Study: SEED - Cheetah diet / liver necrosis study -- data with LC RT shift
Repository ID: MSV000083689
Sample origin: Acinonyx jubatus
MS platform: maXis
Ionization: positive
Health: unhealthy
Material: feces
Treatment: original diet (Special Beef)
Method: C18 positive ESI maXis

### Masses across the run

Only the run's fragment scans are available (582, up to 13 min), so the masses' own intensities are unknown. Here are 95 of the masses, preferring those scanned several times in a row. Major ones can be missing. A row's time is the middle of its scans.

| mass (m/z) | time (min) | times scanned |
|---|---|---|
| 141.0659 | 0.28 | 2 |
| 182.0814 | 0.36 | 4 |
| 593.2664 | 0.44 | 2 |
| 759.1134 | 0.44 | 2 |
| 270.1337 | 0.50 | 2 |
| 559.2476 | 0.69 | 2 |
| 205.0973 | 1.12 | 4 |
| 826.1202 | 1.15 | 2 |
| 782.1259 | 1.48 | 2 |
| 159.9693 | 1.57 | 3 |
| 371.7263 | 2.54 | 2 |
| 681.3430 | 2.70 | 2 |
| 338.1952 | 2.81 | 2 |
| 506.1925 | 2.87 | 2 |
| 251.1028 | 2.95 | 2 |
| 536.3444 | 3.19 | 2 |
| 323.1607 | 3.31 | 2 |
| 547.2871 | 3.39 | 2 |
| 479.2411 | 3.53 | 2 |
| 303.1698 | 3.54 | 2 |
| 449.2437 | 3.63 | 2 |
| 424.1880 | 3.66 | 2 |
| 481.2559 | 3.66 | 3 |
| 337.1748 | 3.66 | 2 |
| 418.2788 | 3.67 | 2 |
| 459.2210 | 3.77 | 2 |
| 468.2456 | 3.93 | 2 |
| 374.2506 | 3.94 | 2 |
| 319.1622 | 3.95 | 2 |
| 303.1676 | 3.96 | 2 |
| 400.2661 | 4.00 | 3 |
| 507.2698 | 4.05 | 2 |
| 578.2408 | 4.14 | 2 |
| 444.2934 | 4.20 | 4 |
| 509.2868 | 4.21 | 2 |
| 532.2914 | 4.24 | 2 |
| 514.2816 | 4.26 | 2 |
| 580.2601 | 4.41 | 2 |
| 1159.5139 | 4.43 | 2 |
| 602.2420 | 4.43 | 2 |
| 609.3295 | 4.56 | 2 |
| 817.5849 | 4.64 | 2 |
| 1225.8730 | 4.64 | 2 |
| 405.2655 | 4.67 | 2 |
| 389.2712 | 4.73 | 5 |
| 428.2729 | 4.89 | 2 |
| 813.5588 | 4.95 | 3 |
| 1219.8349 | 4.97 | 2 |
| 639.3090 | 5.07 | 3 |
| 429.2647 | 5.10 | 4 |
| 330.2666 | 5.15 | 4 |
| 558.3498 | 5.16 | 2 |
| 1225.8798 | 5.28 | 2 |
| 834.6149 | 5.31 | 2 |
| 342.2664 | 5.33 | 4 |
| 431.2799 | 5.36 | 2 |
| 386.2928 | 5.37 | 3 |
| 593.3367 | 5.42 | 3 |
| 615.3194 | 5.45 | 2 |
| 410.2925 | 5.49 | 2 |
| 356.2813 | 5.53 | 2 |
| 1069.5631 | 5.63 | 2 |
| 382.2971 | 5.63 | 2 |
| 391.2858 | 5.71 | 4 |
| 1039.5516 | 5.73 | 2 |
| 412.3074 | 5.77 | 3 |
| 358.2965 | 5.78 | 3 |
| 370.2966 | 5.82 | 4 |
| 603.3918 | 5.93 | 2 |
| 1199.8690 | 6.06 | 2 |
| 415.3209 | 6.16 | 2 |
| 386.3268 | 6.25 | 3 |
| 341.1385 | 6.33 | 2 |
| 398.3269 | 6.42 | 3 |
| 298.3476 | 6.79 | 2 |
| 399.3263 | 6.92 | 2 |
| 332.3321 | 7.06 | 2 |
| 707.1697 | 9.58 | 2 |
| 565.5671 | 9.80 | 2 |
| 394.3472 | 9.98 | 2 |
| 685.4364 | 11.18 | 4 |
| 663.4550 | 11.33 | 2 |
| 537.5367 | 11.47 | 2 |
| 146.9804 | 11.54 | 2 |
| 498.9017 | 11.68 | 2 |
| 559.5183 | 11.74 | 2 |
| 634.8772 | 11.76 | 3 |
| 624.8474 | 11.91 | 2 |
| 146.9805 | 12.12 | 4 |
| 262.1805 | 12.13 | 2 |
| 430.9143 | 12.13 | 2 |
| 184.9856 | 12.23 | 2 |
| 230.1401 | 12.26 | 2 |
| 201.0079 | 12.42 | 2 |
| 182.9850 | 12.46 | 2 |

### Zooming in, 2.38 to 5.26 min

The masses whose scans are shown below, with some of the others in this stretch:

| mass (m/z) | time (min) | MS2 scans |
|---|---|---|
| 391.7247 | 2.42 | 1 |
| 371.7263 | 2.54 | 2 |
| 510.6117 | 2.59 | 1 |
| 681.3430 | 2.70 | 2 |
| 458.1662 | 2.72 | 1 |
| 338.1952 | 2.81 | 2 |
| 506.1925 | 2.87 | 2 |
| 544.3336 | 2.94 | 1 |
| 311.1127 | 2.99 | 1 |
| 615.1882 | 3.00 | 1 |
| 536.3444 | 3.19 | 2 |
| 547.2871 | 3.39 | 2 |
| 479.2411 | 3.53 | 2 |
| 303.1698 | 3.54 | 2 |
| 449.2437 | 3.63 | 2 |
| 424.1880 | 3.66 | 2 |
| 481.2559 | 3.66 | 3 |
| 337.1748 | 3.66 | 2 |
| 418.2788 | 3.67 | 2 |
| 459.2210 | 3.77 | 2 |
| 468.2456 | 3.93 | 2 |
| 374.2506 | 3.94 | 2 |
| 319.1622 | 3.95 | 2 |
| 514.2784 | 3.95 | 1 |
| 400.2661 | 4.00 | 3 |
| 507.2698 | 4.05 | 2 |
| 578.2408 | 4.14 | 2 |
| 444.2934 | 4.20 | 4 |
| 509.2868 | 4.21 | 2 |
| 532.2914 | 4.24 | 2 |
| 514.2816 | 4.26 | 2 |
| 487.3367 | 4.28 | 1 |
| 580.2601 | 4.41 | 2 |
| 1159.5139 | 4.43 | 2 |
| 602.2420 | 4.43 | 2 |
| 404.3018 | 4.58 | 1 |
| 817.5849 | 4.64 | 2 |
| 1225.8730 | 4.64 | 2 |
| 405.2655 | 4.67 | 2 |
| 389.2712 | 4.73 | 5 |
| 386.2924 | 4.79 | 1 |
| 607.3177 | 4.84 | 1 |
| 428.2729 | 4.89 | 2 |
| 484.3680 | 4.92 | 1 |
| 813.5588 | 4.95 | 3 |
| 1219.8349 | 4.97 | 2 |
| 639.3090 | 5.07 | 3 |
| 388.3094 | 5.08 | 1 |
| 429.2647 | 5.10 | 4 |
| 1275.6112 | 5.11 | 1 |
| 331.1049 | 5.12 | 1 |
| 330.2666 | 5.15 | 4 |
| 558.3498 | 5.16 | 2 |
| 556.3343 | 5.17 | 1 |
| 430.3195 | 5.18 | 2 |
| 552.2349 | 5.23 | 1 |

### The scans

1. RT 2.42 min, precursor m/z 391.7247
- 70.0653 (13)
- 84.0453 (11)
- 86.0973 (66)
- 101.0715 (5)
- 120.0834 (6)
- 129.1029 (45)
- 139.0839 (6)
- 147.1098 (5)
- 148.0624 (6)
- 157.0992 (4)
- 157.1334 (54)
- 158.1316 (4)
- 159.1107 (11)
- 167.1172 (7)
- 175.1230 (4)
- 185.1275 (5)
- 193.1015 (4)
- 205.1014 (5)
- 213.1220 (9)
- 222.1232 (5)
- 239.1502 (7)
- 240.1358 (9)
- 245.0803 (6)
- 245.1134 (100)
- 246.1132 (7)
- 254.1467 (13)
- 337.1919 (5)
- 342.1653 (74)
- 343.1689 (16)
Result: By mass alone: 101.0715 C4H9N2O+, 86.0973 C5H12N+, 84.0453 C4H6NO+, 70.0653 C4H8N+. Possible markers: 86.0973 (leucine or isoleucine immonium).

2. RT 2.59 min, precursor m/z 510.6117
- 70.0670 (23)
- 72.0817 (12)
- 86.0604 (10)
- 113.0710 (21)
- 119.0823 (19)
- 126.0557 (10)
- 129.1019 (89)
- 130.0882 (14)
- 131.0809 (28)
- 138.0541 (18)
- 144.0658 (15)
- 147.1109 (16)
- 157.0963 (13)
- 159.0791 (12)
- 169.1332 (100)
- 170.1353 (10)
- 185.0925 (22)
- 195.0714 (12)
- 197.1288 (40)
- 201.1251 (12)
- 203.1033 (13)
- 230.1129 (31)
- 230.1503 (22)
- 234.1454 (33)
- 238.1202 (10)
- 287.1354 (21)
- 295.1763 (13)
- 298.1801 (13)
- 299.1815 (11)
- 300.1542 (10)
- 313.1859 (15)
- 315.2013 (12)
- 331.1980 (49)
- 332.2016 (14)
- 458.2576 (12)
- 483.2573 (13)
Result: By mass alone: 144.0658 C6H10NO3+, 131.0809 C5H11N2O2+, 113.0710 C5H9N2O+, 86.0604 C4H8NO+, 72.0817 C4H10N+.

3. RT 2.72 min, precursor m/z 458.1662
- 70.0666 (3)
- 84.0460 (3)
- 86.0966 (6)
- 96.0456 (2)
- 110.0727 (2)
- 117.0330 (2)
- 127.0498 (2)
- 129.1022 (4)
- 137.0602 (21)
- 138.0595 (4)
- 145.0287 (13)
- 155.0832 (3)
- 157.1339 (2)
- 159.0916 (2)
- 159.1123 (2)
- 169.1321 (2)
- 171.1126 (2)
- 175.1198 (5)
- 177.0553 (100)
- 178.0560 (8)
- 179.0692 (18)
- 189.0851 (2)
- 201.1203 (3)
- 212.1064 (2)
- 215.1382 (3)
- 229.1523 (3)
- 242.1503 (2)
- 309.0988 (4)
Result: Composition C20H28NO11+; not identified further. Confidence 0.92.

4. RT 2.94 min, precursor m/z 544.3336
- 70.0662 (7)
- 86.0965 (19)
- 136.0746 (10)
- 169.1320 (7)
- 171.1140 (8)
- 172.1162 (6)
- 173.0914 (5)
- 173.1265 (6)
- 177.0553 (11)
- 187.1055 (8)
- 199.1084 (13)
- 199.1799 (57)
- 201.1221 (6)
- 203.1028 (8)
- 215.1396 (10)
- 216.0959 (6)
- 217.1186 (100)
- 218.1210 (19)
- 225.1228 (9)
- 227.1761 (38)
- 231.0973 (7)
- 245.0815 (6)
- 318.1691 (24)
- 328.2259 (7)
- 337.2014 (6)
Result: C25H46N5O8+; most likely C25H45N5O8 as [M+H]+. No structure assigned. Confidence 0.95. Likely class: Polypeptides.

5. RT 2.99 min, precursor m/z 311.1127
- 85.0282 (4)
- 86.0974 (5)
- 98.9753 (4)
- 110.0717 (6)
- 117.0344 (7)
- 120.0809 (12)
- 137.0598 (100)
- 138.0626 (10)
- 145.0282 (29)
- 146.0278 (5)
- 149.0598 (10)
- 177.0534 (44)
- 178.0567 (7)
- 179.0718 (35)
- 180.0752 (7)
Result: Losses from the precursor: C5H8O4 to 179.0718. By mass alone: 120.0809 C8H10N+, 86.0974 C5H12N+.

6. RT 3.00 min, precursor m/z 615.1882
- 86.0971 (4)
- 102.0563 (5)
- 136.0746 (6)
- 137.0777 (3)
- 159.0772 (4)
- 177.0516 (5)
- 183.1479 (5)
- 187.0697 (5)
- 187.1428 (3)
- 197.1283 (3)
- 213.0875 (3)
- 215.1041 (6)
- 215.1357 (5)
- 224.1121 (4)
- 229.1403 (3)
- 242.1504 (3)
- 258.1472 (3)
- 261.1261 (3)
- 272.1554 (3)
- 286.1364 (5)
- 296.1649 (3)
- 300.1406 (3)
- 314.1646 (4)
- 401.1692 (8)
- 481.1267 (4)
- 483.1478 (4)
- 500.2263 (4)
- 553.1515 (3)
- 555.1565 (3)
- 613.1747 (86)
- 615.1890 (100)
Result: Tentative composition C25H36NaO16+. This scan alone may not settle the call.

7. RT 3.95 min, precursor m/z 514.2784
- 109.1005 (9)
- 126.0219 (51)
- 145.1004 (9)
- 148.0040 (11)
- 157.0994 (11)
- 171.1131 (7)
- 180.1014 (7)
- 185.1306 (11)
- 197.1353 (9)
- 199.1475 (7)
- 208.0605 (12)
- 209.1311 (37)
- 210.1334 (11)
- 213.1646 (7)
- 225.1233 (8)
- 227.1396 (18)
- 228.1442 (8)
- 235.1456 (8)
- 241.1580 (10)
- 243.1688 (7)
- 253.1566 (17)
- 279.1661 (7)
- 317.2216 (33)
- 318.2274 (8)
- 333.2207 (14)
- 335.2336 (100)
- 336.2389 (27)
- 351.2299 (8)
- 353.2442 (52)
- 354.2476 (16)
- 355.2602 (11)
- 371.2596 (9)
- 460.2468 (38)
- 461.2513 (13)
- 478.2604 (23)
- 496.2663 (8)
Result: Tentatively 7-oxo-taurodeoxycholate, CC(CCC(=O)NCCS(=O)(=O)O)C1CCC2C3C(=O)CC4CC(O)CCC4(C)C3CC(O)C12C (C26H43NO7S, [M+H]+). Confidence 0.68. Likely class: Steroids and steroid derivatives.
Possible structures for C26H43NO7S [M+H]+ (probability): 7-oxo-taurodeoxycholate, CC(CCC(=O)NCCS(=O)(=O)O)C1CCC2C3C(=O)CC4CC(O)CCC4(C)C3CC(O)C12C: 68%; something else: 32%

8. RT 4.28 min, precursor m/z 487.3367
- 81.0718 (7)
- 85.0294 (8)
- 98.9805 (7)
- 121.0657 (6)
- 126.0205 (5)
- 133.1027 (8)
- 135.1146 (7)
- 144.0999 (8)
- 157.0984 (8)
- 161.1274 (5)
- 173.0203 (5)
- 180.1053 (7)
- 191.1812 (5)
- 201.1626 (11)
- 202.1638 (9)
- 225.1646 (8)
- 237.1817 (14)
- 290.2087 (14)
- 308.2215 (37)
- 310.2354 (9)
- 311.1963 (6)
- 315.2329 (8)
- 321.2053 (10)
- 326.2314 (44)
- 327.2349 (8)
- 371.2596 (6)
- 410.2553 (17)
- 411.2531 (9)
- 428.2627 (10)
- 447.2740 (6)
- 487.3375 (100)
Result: Losses from the precursor: C3H9N to 428.2627. By mass alone: 133.1027 C10H13+, 85.0294 C4H5O2+.

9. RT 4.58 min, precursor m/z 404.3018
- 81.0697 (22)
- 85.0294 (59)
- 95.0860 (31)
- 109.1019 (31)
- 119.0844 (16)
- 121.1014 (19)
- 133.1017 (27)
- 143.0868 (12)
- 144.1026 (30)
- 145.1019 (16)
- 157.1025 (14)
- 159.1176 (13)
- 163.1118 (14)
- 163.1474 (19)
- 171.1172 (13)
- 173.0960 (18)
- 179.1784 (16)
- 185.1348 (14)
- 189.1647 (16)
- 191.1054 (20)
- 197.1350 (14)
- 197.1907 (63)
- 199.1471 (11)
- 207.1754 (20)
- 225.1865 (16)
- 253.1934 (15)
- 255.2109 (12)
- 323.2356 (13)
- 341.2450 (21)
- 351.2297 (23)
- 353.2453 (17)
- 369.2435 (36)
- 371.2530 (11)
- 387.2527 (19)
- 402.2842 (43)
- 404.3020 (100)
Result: Lipid: CAR 14:0;O2 (C21H41NO6, [M+H]+). Only the carbons, unsaturation and extra oxygens of the chain are known.

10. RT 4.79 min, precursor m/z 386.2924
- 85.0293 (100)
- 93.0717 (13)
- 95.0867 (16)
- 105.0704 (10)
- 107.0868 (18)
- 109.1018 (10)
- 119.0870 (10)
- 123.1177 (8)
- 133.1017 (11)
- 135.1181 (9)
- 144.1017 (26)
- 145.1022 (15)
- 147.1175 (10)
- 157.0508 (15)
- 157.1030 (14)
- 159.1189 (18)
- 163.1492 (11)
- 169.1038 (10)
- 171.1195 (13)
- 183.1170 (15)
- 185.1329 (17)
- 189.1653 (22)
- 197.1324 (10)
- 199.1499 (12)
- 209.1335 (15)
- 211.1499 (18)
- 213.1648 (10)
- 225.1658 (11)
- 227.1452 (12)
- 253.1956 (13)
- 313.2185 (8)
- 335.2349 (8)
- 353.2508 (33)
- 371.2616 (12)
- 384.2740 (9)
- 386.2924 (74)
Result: CAR 14:1;O, C21H39NO5, [M+H]+; acylcarnitine by its class-specific fragments. The places of the oxygens and of any double bond are not determined.

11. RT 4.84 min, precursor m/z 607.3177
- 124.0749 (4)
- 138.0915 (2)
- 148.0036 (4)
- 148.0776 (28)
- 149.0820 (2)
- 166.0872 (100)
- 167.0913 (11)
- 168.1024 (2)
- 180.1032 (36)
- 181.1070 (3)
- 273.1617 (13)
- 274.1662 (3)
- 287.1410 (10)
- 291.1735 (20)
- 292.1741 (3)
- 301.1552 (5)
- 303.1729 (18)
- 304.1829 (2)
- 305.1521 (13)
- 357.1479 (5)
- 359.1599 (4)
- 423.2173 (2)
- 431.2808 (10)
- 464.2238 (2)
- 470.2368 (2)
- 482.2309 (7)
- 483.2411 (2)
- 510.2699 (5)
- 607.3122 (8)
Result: C33H43N4O7+; most likely C33H42N4O7 as [M+H]+. No structure assigned. Confidence 0.70. Likely class: Tetrapyrroles and derivatives.

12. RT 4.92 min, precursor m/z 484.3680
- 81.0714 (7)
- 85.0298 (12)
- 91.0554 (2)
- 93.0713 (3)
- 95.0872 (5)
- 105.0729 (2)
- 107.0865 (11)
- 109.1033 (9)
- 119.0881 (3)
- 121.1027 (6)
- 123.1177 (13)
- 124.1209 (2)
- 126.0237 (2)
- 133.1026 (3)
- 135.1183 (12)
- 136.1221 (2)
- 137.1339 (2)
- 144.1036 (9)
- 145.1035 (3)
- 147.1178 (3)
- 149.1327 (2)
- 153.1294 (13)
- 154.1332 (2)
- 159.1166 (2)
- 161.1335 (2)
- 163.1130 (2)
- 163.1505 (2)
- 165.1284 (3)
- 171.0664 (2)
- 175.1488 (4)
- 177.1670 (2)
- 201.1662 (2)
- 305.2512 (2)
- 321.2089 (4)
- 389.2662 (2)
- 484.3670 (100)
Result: Peaks explained: 135.1183 C10H15+, 123.1177 C9H15+, 85.0298 C4H5O2+. Tentative composition C27H50NO6+. Confidence 0.71.

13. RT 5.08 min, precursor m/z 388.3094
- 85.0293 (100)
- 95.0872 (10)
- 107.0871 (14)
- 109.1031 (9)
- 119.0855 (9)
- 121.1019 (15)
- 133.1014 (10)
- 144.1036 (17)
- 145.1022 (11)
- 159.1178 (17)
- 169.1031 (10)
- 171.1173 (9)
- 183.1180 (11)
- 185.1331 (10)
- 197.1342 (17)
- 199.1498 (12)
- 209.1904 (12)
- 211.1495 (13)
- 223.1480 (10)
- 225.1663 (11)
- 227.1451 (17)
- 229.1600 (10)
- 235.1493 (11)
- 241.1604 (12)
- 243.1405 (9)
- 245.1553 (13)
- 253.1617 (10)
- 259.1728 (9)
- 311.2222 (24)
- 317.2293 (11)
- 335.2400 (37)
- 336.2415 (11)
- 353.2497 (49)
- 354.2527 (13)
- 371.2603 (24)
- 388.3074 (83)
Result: Composition C21H42NO5+; not identified further. Confidence 0.93. Likely class: Fatty Acyls. This scan alone may not settle the call.

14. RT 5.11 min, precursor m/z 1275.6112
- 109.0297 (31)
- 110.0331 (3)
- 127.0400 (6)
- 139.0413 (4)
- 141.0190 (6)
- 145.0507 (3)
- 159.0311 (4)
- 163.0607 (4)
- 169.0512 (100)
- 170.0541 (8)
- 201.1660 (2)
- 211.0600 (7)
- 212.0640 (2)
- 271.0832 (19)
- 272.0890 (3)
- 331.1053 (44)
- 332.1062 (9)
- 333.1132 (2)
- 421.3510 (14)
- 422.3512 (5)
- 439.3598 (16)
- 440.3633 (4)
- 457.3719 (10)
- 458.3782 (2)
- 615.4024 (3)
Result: Peaks explained: 331.1053 C14H19O9+, 271.0832 C12H15O7+, 169.0512 C8H9O4+, 109.0297 C6H5O2+. [M+H]+ of C61H94O28; probably Soyasaponin Af, CC(=O)OCC1OC(OC2C(O)COC(OC3C(O)C(C)(C)CC4C5=CCC6C7(C)CCC(OC8OC(C(=O)O)C(O)C(O)C8OC8OC(CO)C(O)C(O)C8O)C(C)(CO)C7CCC6(C)C5(C)CCC43C)C2O)C(OC(C)=O)C(OC(C)=O)C1OC(C)=O or a near isomer. Confidence 0.78. Likely class: Organooxygen compounds.

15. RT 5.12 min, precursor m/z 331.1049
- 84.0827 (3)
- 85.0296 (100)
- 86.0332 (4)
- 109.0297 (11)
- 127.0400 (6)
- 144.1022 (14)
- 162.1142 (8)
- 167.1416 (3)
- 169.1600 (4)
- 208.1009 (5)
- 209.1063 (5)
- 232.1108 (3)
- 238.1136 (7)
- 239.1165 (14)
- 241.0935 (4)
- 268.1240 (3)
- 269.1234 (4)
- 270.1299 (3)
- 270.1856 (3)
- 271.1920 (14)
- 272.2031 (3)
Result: Tentative composition C14H19O9+. This scan alone may not settle the call. Confidence 0.88.
Possible structures for C14H20O10 [M+H-H2O]+ (probability): CC(=O)OCC1OC(O)C(OC(C)=O)C(OC(C)=O)C1OC(C)=O: 15%; something else: 85%

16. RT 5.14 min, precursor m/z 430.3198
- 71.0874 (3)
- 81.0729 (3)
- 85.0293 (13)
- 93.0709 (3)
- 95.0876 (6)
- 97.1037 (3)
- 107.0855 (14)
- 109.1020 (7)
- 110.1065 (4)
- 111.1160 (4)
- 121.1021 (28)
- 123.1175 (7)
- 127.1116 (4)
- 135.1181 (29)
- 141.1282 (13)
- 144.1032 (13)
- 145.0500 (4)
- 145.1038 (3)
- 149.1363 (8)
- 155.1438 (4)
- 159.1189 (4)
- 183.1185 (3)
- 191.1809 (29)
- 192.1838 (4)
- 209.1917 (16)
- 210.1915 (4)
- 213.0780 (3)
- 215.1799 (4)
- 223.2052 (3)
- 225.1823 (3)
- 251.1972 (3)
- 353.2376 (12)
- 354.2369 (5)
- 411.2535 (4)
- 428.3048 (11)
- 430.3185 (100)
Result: C23H44NO6+; most likely C23H43NO6 as [M+H]+. No structure assigned. Confidence 0.71. Likely class: Fatty Acyls.

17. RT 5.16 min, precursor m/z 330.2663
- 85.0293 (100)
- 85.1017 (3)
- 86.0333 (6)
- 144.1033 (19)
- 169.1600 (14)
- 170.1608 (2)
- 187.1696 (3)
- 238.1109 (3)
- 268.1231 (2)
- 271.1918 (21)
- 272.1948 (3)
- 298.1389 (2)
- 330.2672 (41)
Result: Likely the lipid CAR 11:0 (C18H35NO4, [M+H]+). Confidence 0.85.

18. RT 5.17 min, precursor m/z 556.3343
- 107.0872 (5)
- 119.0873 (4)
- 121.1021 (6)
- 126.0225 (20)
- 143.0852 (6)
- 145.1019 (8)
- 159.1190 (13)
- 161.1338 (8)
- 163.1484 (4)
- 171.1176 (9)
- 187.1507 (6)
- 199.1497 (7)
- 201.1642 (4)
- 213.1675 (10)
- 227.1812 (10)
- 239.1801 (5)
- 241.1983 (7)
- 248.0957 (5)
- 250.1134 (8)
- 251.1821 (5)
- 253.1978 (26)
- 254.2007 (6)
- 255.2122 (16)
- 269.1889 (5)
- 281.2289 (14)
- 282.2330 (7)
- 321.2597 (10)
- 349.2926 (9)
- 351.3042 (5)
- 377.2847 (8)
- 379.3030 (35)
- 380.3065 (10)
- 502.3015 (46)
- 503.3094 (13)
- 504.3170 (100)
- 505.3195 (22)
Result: Composition C29H50NO7S+; not identified further. Confidence 0.95. Likely class: Steroids and steroid derivatives.

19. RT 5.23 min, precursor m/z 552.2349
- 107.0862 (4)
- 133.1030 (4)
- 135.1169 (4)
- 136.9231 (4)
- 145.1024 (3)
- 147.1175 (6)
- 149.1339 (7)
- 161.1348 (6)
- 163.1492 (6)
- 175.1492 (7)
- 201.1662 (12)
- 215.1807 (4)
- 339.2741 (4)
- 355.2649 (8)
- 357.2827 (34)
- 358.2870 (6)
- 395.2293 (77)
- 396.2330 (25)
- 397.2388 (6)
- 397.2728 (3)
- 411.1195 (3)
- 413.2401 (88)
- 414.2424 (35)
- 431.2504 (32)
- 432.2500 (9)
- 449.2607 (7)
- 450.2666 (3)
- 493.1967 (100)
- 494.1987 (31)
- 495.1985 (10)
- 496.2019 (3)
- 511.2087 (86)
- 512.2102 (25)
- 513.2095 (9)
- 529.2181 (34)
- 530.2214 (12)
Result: Formula candidates: C25H40NNaO9P+, score 0.08. By mass alone: 163.1492 C12H19+, 149.1339 C11H17+, 147.1175 C11H15+.

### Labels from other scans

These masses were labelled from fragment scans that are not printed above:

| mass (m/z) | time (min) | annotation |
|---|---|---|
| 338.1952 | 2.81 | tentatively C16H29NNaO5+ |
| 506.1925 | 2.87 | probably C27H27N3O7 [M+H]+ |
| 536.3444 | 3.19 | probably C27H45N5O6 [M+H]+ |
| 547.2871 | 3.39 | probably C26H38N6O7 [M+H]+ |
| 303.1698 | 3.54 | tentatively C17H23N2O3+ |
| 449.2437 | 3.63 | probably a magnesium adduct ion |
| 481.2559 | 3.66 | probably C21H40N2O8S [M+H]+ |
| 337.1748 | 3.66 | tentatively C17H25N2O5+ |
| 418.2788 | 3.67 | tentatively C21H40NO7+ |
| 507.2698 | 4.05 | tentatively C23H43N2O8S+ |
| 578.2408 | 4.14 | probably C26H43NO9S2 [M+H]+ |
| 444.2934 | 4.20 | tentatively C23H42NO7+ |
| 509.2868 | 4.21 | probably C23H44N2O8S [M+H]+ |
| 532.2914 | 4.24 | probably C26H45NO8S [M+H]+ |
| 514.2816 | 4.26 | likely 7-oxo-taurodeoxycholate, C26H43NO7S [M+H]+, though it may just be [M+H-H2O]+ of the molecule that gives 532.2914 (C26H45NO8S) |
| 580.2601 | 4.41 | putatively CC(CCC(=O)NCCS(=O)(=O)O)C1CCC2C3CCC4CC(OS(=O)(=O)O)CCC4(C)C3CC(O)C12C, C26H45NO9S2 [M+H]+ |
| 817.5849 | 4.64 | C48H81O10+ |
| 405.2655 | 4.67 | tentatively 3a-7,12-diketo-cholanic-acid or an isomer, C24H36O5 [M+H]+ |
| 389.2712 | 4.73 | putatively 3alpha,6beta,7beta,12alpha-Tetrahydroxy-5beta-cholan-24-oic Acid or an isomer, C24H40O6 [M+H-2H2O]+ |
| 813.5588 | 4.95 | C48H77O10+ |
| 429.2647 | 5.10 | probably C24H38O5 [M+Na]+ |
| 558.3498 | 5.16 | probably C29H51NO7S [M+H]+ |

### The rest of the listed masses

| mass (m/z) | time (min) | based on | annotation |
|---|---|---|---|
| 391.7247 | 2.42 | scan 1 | unknown |
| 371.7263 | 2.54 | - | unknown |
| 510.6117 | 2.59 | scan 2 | unknown |
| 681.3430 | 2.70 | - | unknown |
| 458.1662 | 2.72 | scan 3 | C20H28NO11+ |
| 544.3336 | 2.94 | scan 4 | probably C25H45N5O8 [M+H]+ |
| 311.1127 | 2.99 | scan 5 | unknown |
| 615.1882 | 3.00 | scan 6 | tentatively C25H36NaO16+ |
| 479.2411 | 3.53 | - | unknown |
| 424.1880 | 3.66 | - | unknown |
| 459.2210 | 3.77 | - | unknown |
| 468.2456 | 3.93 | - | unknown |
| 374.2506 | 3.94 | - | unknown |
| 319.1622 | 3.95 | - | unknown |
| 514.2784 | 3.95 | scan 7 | tentatively 7-oxo-taurodeoxycholate, C26H43NO7S [M+H]+ |
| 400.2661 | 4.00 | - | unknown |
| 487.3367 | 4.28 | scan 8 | unknown |
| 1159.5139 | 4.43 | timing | probably [2M+H]+ of the molecule that gives 580.2601 (C26H45NO9S2) |
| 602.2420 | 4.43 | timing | probably [M+Na]+ of the molecule that gives 580.2601 (C26H45NO9S2) |
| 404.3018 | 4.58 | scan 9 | CAR 14:0;O2, C21H41NO6 [M+H]+ |
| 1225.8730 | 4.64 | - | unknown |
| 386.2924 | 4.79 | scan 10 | CAR 14:1;O, C21H39NO5 [M+H]+ |
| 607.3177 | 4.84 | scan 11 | probably C33H42N4O7 [M+H]+ |
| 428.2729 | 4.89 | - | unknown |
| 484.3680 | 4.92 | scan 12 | tentatively C27H50NO6+ |
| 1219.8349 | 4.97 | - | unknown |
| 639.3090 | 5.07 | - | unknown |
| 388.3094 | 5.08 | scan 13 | probably C21H42NO5+ |
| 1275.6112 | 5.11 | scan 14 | likely Soyasaponin Af or an isomer, C61H94O28 [M+H]+ |
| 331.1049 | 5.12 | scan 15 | tentatively C14H19O9+ |
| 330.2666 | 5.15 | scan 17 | likely CAR 11:0, C18H35NO4 [M+H]+ |
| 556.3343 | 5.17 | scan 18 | C29H50NO7S+ |
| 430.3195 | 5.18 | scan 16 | probably C23H43NO6 [M+H]+ |
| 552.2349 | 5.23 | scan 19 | unknown |

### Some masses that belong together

- At 4.41 min, 3 masses probably come from one molecule, putatively CC(CCC(=O)NCCS(=O)(=O)O)C1CCC2C3CCC4CC(OS(=O)(=O)O)CCC4(C)C3CC(O)C12C (C26H45NO9S2): 580.2601 [M+H]+, 602.2420 [M+Na]+ and 1159.5139 [2M+H]+.